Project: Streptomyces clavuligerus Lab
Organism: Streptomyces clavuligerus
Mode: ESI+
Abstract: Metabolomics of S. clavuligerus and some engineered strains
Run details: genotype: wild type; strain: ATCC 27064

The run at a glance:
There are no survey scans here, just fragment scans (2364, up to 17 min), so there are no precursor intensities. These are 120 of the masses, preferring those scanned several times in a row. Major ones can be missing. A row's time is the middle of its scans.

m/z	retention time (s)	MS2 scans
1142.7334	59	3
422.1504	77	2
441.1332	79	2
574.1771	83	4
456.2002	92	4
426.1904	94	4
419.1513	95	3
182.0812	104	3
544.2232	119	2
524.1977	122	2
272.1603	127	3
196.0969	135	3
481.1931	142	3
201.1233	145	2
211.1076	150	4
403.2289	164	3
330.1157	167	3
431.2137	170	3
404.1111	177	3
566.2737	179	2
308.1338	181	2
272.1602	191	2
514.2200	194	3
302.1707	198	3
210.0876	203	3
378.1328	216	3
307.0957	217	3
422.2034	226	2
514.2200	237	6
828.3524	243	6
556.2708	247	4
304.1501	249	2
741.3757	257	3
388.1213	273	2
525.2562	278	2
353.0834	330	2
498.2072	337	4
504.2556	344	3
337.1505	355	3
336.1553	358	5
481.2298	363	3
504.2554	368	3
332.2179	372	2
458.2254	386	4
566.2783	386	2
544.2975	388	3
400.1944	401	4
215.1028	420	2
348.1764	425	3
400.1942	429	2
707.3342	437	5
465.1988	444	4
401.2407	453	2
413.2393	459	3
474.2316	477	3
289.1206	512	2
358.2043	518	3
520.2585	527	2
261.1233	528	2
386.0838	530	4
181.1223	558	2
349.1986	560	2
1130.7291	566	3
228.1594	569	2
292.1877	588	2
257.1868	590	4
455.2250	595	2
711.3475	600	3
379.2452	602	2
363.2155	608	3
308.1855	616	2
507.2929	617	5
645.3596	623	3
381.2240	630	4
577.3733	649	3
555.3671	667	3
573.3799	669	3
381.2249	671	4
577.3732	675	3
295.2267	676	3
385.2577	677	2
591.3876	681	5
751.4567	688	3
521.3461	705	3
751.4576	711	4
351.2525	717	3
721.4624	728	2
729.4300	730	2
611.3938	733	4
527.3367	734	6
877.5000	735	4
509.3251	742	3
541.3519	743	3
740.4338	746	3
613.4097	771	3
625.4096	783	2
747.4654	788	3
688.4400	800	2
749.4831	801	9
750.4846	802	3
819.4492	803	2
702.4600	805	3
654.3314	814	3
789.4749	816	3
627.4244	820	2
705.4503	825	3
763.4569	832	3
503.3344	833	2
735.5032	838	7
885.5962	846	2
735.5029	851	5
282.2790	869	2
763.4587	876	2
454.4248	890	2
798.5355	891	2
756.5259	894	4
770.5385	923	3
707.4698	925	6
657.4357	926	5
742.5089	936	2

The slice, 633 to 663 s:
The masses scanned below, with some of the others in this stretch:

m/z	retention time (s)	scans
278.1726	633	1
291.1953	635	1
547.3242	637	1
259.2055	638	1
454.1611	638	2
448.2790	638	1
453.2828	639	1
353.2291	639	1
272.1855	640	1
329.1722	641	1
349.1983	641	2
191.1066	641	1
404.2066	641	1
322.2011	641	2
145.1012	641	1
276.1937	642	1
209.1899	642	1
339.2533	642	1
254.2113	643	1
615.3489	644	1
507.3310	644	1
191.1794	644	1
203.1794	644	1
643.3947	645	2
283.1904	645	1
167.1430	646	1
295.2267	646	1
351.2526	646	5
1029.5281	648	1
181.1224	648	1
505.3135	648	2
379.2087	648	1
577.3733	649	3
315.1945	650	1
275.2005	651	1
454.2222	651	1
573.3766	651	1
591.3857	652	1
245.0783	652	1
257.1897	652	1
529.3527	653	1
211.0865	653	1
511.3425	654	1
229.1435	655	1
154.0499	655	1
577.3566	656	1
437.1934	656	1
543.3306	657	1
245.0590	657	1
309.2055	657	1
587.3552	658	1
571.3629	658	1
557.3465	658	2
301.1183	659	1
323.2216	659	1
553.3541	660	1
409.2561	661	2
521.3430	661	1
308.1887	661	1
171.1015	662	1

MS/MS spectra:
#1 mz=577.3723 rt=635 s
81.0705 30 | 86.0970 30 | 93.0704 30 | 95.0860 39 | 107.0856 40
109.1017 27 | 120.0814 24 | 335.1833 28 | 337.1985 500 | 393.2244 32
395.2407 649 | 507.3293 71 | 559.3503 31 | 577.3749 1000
Fragments with one fitting formula: 107.0856 C8H11+, 95.0860 C7H11+. No confident formula. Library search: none.

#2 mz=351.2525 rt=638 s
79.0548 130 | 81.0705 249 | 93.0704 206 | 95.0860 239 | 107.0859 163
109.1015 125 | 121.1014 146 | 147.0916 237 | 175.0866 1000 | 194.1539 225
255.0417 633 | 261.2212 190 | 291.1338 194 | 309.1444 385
Ion formula C21H35O4+; adduct and structure open. A better scan would help confirm this. Some main peaks are unassigned, so the spectrum may be mixed.

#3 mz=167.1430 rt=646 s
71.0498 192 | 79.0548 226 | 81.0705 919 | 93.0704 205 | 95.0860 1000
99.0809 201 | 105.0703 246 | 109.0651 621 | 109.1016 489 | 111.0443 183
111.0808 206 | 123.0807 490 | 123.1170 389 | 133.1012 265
Neutral losses: C4H8 to 111.0808, C5H8 to 99.0809. Fragments with one fitting formula: 123.1170 C9H15+, 123.0807 C8H11O+, 111.0808 C7H11O+, 109.1016 C8H13+, 109.0651 C7H9O+, 99.0809 C6H11O+, 95.0860 C7H11+, 93.0704 C7H9+, 79.0548 C6H7+. No confident formula. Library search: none.

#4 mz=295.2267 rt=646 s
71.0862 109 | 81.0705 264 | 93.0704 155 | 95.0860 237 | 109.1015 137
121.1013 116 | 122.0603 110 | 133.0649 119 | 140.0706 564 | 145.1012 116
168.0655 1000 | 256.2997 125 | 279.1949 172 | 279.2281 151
C18H31O3+; most likely C18H30O3 as [M+H]+. No structure assigned. Some main peaks are unassigned, so the spectrum may be mixed.

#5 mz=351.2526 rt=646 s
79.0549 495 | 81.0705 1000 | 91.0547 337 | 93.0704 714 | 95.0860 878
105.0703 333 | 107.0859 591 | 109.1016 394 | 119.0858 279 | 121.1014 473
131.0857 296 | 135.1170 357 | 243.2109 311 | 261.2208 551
Fragments with one fitting formula: 135.1170 C10H15+, 131.0857 C10H11+, 121.1014 C9H13+, 119.0858 C9H11+, 109.1016 C8H13+, 107.0859 C8H11+, 105.0703 C8H9+, 95.0860 C7H11+, 93.0704 C7H9+, 91.0547 C7H7+. Possible markers: 91.0547 (benzyl or tropylium). No confident formula. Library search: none.

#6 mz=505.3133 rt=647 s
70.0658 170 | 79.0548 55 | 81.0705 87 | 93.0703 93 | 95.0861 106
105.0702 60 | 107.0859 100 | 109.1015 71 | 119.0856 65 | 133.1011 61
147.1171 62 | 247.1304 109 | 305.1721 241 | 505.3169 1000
Fragments with one fitting formula: 147.1171 C11H15+, 133.1011 C10H13+, 119.0856 C9H11+, 109.1015 C8H13+, 107.0859 C8H11+, 105.0702 C8H9+, 95.0861 C7H11+, 93.0703 C7H9+, 81.0705 C6H9+, 79.0548 C6H7+. No confident formula. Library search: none.

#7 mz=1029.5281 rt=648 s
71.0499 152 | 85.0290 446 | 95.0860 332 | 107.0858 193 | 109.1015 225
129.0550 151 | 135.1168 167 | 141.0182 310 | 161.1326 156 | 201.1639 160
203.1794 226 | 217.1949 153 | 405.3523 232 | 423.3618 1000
[M+H]+ of C51H80O21; probably Pisumsaponin I, CC1OC(OC2C(OC3C(OC4CCC5(C)C(CCC6(C)C5CC=C5C7CC(C)(C)CC(OC(=O)CC(=O)O)C7(C)CCC56C)C4(C)CO)OC(C(=O)O)C(O)C3O)OC(CO)C(O)C2O)C(O)C(O)C1O or a near isomer. (p = 0.75).
Structure candidates for C51H80O21 [M+H]+, most likely first: 0.10 Pisumsaponin I, CC1OC(OC2C(OC3C(OC4CCC5(C)C(CCC6(C)C5CC=C5C7CC(C)(C)CC(OC(=O)CC(=O)O)C7(C)CCC56C)C4(C)CO)OC(C(=O)O)C(O)C3O)OC(CO)C(O)C2O)C(O)C(O)C1O; 0.90 something else
Fragment ions: 71.0499 = C4H7O+; 85.0290 = C4H5O2+; 95.0860 = C7H11+; 107.0858 = C8H11+; 109.1015 = C8H13+; 129.0550 = C6H9O3+; 135.1168 = C10H15+; 141.0182 = C6H5O4+; 161.1326 = C12H17+; 201.1639 = C15H21+; 203.1794 = C15H23+; 217.1949 = C16H25+; 405.3523 = C30H45+; 423.3618 = C30H47O+

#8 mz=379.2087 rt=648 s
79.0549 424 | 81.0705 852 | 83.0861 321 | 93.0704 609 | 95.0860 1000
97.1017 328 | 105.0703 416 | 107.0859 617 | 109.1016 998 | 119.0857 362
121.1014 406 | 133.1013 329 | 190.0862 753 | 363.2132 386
Fragments with one fitting formula: 133.1013 C10H13+, 121.1014 C9H13+, 119.0857 C9H11+, 109.1016 C8H13+, 107.0859 C8H11+, 105.0703 C8H9+, 97.1017 C7H13+, 95.0860 C7H11+, 93.0704 C7H9+. No confident formula. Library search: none.

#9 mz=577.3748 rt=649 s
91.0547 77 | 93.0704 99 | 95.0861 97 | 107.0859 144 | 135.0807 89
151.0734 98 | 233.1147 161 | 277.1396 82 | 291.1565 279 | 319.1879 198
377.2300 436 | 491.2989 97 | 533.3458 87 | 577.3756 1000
Fragments with one fitting formula: 135.0807 C9H11O+, 107.0859 C8H11+, 95.0861 C7H11+, 93.0704 C7H9+, 91.0547 C7H7+. Possible markers: 91.0547 (benzyl or tropylium). No confident formula. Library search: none.

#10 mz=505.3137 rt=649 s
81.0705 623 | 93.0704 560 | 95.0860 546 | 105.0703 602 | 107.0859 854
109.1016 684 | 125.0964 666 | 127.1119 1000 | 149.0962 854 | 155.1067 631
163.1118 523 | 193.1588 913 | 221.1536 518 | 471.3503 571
Fragments with one fitting formula: 163.1118 C11H15O+, 155.1067 C9H15O2+, 149.0962 C10H13O+, 127.1119 C8H15O+, 125.0964 C8H13O+, 109.1016 C8H13+, 107.0859 C8H11+, 105.0703 C8H9+, 95.0860 C7H11+, 93.0704 C7H9+. No confident formula. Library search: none.

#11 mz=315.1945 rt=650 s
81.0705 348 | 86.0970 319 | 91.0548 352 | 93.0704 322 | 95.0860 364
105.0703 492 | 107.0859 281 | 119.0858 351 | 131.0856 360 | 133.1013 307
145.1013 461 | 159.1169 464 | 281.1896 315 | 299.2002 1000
Fragments with one fitting formula: 159.1169 C12H15+, 145.1013 C11H13+, 133.1013 C10H13+, 131.0856 C10H11+, 119.0858 C9H11+, 107.0859 C8H11+, 105.0703 C8H9+, 95.0860 C7H11+, 93.0704 C7H9+, 91.0548 C7H7+, 86.0970 C5H12N+. Possible markers: 91.0548 (benzyl or tropylium), 86.0970 (leucine or isoleucine immonium). No confident formula. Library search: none.

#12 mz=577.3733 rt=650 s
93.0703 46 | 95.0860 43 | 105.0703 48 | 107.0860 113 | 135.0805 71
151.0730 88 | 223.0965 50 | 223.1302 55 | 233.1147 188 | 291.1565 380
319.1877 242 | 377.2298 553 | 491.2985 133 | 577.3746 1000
Fragments with one fitting formula: 135.0805 C9H11O+, 107.0860 C8H11+, 105.0703 C8H9+, 95.0860 C7H11+, 93.0703 C7H9+. No confident formula. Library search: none.

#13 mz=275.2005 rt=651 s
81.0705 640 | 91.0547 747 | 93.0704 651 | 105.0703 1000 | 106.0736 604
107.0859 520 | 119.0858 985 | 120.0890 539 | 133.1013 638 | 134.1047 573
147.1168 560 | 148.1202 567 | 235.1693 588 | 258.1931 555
Ion formula C18H27O2+; adduct and structure open. (p = 1.00).
Fragment ions: 81.0705 = C6H9+; 91.0547 = C7H7+; 93.0704 = C7H9+; 105.0703 = C8H9+; 107.0859 = C8H11+; 119.0858 = C9H11+; 133.1013 = C10H13+; 147.1168 = C11H15+; 235.1693 = C15H23O2+

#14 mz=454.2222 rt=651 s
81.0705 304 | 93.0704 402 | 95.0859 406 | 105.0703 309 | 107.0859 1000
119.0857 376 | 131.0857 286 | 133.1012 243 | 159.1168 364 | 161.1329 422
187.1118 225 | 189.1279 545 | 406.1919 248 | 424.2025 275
Ion formula C26H32NO6+; adduct and structure open. A better scan would help confirm this. (p = 0.93).
Fragment ions: 81.0705 = C6H9+; 93.0704 = C7H9+; 95.0859 = C7H11+; 105.0703 = C8H9+; 107.0859 = C8H11+; 119.0857 = C9H11+; 131.0857 = C10H11+; 133.1012 = C10H13+; 159.1168 = C12H15+; 161.1329 = C12H17+; 187.1118 = C13H15O+; 189.1279 = C13H17O+

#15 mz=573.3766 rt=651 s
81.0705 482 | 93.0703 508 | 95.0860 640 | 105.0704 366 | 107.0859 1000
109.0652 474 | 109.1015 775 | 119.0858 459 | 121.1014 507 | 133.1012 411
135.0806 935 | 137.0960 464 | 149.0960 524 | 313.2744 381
Fragments with one fitting formula: 149.0960 C10H13O+, 137.0960 C9H13O+, 135.0806 C9H11O+, 133.1012 C10H13+, 121.1014 C9H13+, 119.0858 C9H11+, 109.1015 C8H13+, 109.0652 C7H9O+, 107.0859 C8H11+, 105.0704 C8H9+, 95.0860 C7H11+, 93.0703 C7H9+. No confident formula. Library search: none.

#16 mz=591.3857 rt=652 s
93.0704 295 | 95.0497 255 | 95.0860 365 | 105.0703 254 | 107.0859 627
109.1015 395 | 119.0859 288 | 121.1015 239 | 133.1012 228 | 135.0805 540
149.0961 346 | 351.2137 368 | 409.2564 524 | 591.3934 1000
Fragments with one fitting formula: 149.0961 C10H13O+, 135.0805 C9H11O+, 133.1012 C10H13+, 121.1015 C9H13+, 119.0859 C9H11+, 109.1015 C8H13+, 107.0859 C8H11+, 105.0703 C8H9+, 95.0860 C7H11+, 95.0497 C6H7O+, 93.0704 C7H9+. No confident formula. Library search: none.

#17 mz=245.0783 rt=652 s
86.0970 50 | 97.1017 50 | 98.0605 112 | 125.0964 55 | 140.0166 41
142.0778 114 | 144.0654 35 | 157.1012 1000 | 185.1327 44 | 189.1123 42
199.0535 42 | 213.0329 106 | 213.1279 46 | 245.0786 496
Fragments with one fitting formula: 125.0964 C8H13O+, 98.0605 C5H8NO+. No confident formula. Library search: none.

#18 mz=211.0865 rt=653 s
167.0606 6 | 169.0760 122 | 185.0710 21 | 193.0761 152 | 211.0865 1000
Likely 1-acetyl beta carboline, CC(=O)c1nccc2c1[nH]c1ccccc12 (C13H10N2O, [M+H]+). (p = 0.74).
Structure candidates for C13H10N2O [M+H]+, most likely first: 0.74 1-acetyl beta carboline, CC(=O)c1nccc2c1[nH]c1ccccc12; 0.05 1-(9H-pyrido[3,4-b]indol-4-yl)ethanone, CC(=O)c1cncc2[nH]c3ccccc3c12; 0.21 something else
Fragment ions: 167.0606 = C11H7N2+; 169.0760 = C11H9N2+; 185.0710 = C11H9N2O+; 193.0761 = C13H9N2+; 211.0865 = precursor

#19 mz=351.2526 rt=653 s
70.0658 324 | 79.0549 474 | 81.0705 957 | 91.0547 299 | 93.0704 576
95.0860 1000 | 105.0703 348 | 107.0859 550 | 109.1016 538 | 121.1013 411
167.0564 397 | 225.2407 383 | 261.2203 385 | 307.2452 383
Fragments with one fitting formula: 121.1013 C9H13+, 109.1016 C8H13+, 107.0859 C8H11+, 105.0703 C8H9+, 95.0860 C7H11+, 93.0704 C7H9+, 91.0547 C7H7+. Possible markers: 91.0547 (benzyl or tropylium). No confident formula. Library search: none.

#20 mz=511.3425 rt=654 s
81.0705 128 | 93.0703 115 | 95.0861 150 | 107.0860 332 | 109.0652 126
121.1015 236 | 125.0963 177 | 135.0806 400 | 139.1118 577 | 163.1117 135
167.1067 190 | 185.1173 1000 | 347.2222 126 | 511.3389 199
Ion formula C32H47O5+; adduct and structure open. (p = 1.00).
Fragment ions: 81.0705 = C6H9+; 93.0703 = C7H9+; 95.0861 = C7H11+; 107.0860 = C8H11+; 109.0652 = C7H9O+; 121.1015 = C9H13+; 125.0963 = C8H13O+; 135.0806 = C9H11O+; 139.1118 = C9H15O+; 163.1117 = C11H15O+; 167.1067 = C10H15O2+; 185.1173 = C10H17O3+; 347.2222 = C21H31O4+; 511.3389 = precursor

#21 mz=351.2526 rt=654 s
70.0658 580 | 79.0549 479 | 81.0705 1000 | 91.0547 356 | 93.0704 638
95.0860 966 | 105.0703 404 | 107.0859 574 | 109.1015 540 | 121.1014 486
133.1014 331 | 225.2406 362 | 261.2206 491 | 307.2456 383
Fragments with one fitting formula: 133.1014 C10H13+, 121.1014 C9H13+, 109.1015 C8H13+, 107.0859 C8H11+, 105.0703 C8H9+, 95.0860 C7H11+, 93.0704 C7H9+, 91.0547 C7H7+. Possible markers: 91.0547 (benzyl or tropylium). No confident formula. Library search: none.

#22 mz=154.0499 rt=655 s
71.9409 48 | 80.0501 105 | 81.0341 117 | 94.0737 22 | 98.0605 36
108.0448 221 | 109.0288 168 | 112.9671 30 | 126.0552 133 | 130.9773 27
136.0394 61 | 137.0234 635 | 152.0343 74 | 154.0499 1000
Ion formula C7H8NO3+; adduct and structure open. (p = 1.00).
Fragment ions: 80.0501 = C5H6N+; 81.0341 = C5H5O+; 98.0605 = C5H8NO+; 108.0448 = C6H6NO+; 109.0288 = C6H5O2+; 126.0552 = C6H8NO2+; 136.0394 = C7H6NO2+; 137.0234 = C7H5O3+; 154.0499 = precursor

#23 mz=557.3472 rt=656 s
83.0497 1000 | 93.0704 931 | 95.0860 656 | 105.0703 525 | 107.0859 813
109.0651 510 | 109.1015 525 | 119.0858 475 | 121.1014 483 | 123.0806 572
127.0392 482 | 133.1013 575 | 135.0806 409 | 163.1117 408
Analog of Alisol C monoacetate (CC(=O)OC(CC(C)C1=C2CC(O)C3C4(C)CCC(=O)C(C)(C)C4CCC3(C)C2(C)CC1=O)C1OC1(C)C); mass difference +27.9949, +CO. Formula C33H48O7, [M+H]+. Treat the relationship as a lead only.
Fragment ions: 83.0497 = C5H7O+; 93.0704 = C7H9+; 95.0860 = C7H11+; 105.0703 = C8H9+; 107.0859 = C8H11+; 109.0651 = C7H9O+; 109.1015 = C8H13+; 119.0858 = C9H11+; 121.1014 = C9H13+; 123.0806 = C8H11O+; 127.0392 = C6H7O3+; 133.1013 = C10H13+; 135.0806 = C9H11O+; 163.1117 = C11H15O+

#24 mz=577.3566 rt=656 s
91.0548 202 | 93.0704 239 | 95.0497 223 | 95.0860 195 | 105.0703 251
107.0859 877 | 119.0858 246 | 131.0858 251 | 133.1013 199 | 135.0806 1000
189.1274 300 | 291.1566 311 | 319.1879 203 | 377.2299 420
Fragments with one fitting formula: 135.0806 C9H11O+, 133.1013 C10H13+, 131.0858 C10H11+, 119.0858 C9H11+, 107.0859 C8H11+, 105.0703 C8H9+, 95.0860 C7H11+, 95.0497 C6H7O+, 93.0704 C7H9+, 91.0548 C7H7+. Possible markers: 91.0548 (benzyl or tropylium). Ranked ion formulas (unconfirmed): C28H50N4NaO7+, score 0.15. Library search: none.

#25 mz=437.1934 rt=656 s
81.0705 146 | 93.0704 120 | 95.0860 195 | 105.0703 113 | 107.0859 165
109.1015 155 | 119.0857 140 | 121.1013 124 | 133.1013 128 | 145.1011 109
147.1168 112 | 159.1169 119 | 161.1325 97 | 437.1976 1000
Fragments with one fitting formula: 161.1325 C12H17+, 159.1169 C12H15+, 147.1168 C11H15+, 145.1011 C11H13+, 133.1013 C10H13+, 121.1013 C9H13+, 119.0857 C9H11+, 109.1015 C8H13+, 107.0859 C8H11+, 105.0703 C8H9+, 95.0860 C7H11+, 93.0704 C7H9+. Ranked ion formulas (unconfirmed): C19H34O9P+, score 0.26; C24H30NaO6+, score 0.10. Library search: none.

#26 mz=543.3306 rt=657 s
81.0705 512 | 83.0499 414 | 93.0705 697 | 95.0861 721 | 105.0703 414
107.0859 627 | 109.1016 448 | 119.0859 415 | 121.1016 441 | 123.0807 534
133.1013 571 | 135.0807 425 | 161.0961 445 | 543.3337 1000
Fragments with one fitting formula: 135.0807 C9H11O+, 133.1013 C10H13+, 123.0807 C8H11O+, 121.1016 C9H13+, 119.0859 C9H11+, 109.1016 C8H13+, 107.0859 C8H11+, 105.0703 C8H9+, 95.0861 C7H11+, 81.0705 C6H9+. No confident formula. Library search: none.

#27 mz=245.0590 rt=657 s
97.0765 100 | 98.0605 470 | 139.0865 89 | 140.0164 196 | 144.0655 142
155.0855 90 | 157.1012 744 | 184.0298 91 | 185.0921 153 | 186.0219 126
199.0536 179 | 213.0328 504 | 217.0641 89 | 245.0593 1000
Tentative composition C9H13N2O4S+. (p = 0.59).
Fragment ions: 97.0765 = C5H9N2+; 98.0605 = C5H8NO+; 139.0865 = C7H11N2O+; 140.0164 = C6H6NOS+; 144.0655 = C6H10NO3+; 184.0298 = C7H8N2O2S+•; 185.0921 = C8H13N2O3+; 186.0219 = C7H8NO3S+; 199.0536 = C8H11N2O2S+; 213.0328 = C8H9N2O3S+; 217.0641 = C8H13N2O3S+; 245.0593 = precursor

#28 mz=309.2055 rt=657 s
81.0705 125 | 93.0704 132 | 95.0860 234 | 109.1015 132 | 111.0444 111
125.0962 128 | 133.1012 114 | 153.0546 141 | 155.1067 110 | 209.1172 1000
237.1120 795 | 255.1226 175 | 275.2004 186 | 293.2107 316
Tentative composition C18H29O4+. A better scan would help confirm this. (p = 0.90).
Fragment ions: 81.0705 = C6H9+; 93.0704 = C7H9+; 95.0860 = C7H11+; 109.1015 = C8H13+; 111.0444 = C6H7O2+; 125.0962 = C8H13O+; 133.1012 = C10H13+; 153.0546 = C8H9O3+; 155.1067 = C9H15O2+; 209.1172 = C12H17O3+; 237.1120 = C13H17O4+

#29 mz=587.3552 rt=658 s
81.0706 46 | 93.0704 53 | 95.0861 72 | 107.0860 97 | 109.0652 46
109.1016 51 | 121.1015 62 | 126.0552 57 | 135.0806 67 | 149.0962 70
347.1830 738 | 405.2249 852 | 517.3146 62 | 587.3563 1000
Fragments with one fitting formula: 149.0962 C10H13O+, 135.0806 C9H11O+, 126.0552 C6H8NO2+, 121.1015 C9H13+, 109.1016 C8H13+, 109.0652 C7H9O+, 107.0860 C8H11+, 95.0861 C7H11+, 93.0704 C7H9+. No confident formula. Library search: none.

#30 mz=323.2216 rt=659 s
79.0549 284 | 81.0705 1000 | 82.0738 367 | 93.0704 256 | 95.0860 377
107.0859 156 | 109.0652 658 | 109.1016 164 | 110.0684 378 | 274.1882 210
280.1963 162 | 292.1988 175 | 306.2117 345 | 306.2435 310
Ion formula C19H31O4+; adduct and structure open. (p = 0.99).
Fragment ions: 79.0549 = C6H7+; 81.0705 = C6H9+; 93.0704 = C7H9+; 95.0860 = C7H11+; 107.0859 = C8H11+; 109.0652 = C7H9O+; 109.1016 = C8H13+

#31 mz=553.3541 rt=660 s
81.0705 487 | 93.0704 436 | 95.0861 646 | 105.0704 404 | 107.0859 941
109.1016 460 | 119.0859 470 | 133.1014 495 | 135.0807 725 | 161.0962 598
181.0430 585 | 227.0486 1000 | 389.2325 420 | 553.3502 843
Ion formula C34H49O6+; adduct and structure open. (p = 0.93).
Fragment ions: 81.0705 = C6H9+; 93.0704 = C7H9+; 95.0861 = C7H11+; 105.0704 = C8H9+; 107.0859 = C8H11+; 109.1016 = C8H13+; 119.0859 = C9H11+; 133.1014 = C10H13+; 135.0807 = C9H11O+; 161.0962 = C11H13O+; 389.2325 = C23H33O5+; 553.3502 = precursor

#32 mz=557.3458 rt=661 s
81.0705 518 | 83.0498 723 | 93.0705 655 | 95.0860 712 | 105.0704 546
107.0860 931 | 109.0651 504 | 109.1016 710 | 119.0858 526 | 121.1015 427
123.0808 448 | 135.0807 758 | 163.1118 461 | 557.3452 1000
Fragments with one fitting formula: 163.1118 C11H15O+, 135.0807 C9H11O+, 123.0808 C8H11O+, 121.1015 C9H13+, 119.0858 C9H11+, 109.1016 C8H13+, 109.0651 C7H9O+, 107.0860 C8H11+, 105.0704 C8H9+, 95.0860 C7H11+, 93.0705 C7H9+. No confident formula. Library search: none.

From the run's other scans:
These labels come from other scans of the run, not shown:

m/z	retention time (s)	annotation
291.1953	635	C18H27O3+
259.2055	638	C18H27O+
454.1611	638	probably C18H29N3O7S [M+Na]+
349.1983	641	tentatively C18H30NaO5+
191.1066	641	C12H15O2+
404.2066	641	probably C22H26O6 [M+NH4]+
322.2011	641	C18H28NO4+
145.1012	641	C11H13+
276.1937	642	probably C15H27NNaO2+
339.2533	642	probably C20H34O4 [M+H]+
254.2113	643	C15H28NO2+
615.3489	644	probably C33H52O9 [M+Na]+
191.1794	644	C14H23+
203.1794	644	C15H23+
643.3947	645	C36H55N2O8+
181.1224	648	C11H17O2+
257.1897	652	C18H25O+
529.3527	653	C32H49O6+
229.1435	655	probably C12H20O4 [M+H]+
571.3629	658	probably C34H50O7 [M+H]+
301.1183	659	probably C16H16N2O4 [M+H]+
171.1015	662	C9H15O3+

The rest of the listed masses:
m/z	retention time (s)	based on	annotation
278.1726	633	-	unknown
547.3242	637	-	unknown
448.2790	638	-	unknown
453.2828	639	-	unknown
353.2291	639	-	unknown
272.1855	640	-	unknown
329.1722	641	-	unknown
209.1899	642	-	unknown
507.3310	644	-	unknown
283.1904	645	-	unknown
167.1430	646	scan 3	unknown
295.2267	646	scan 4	probably C18H30O3 [M+H]+ (the spectrum may be mixed)
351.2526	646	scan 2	probably C21H35O4+ (the spectrum may be mixed)
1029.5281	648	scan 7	likely Pisumsaponin I or an isomer, C51H80O21 [M+H]+
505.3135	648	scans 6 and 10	unknown
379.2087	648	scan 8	unknown
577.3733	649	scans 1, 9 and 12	unknown
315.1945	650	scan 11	unknown
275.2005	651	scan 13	C18H27O2+
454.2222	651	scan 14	probably C26H32NO6+
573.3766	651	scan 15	unknown
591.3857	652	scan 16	unknown
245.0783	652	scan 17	unknown
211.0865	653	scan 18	likely 1-acetyl beta carboline, C13H10N2O [M+H]+
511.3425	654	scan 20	C32H47O5+
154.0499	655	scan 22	C7H8NO3+
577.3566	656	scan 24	unknown
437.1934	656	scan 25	unknown
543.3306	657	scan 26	unknown
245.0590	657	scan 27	tentatively C9H13N2O4S+
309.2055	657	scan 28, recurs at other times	tentatively C18H29O4+ (perhaps background, or a peak's tail)
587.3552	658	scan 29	unknown
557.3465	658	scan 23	probably C33H48O7 [M+H]+
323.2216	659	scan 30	C19H31O4+
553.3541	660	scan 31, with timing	probably [M+H-H2O]+ of the molecule that gives 571.3629 (C34H50O7)
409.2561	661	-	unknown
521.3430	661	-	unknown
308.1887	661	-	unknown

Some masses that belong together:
- At 658 s, 2 masses probably come from one molecule, C34H50O7: 571.3629 [M+H]+ and 553.3541 [M+H-H2O]+.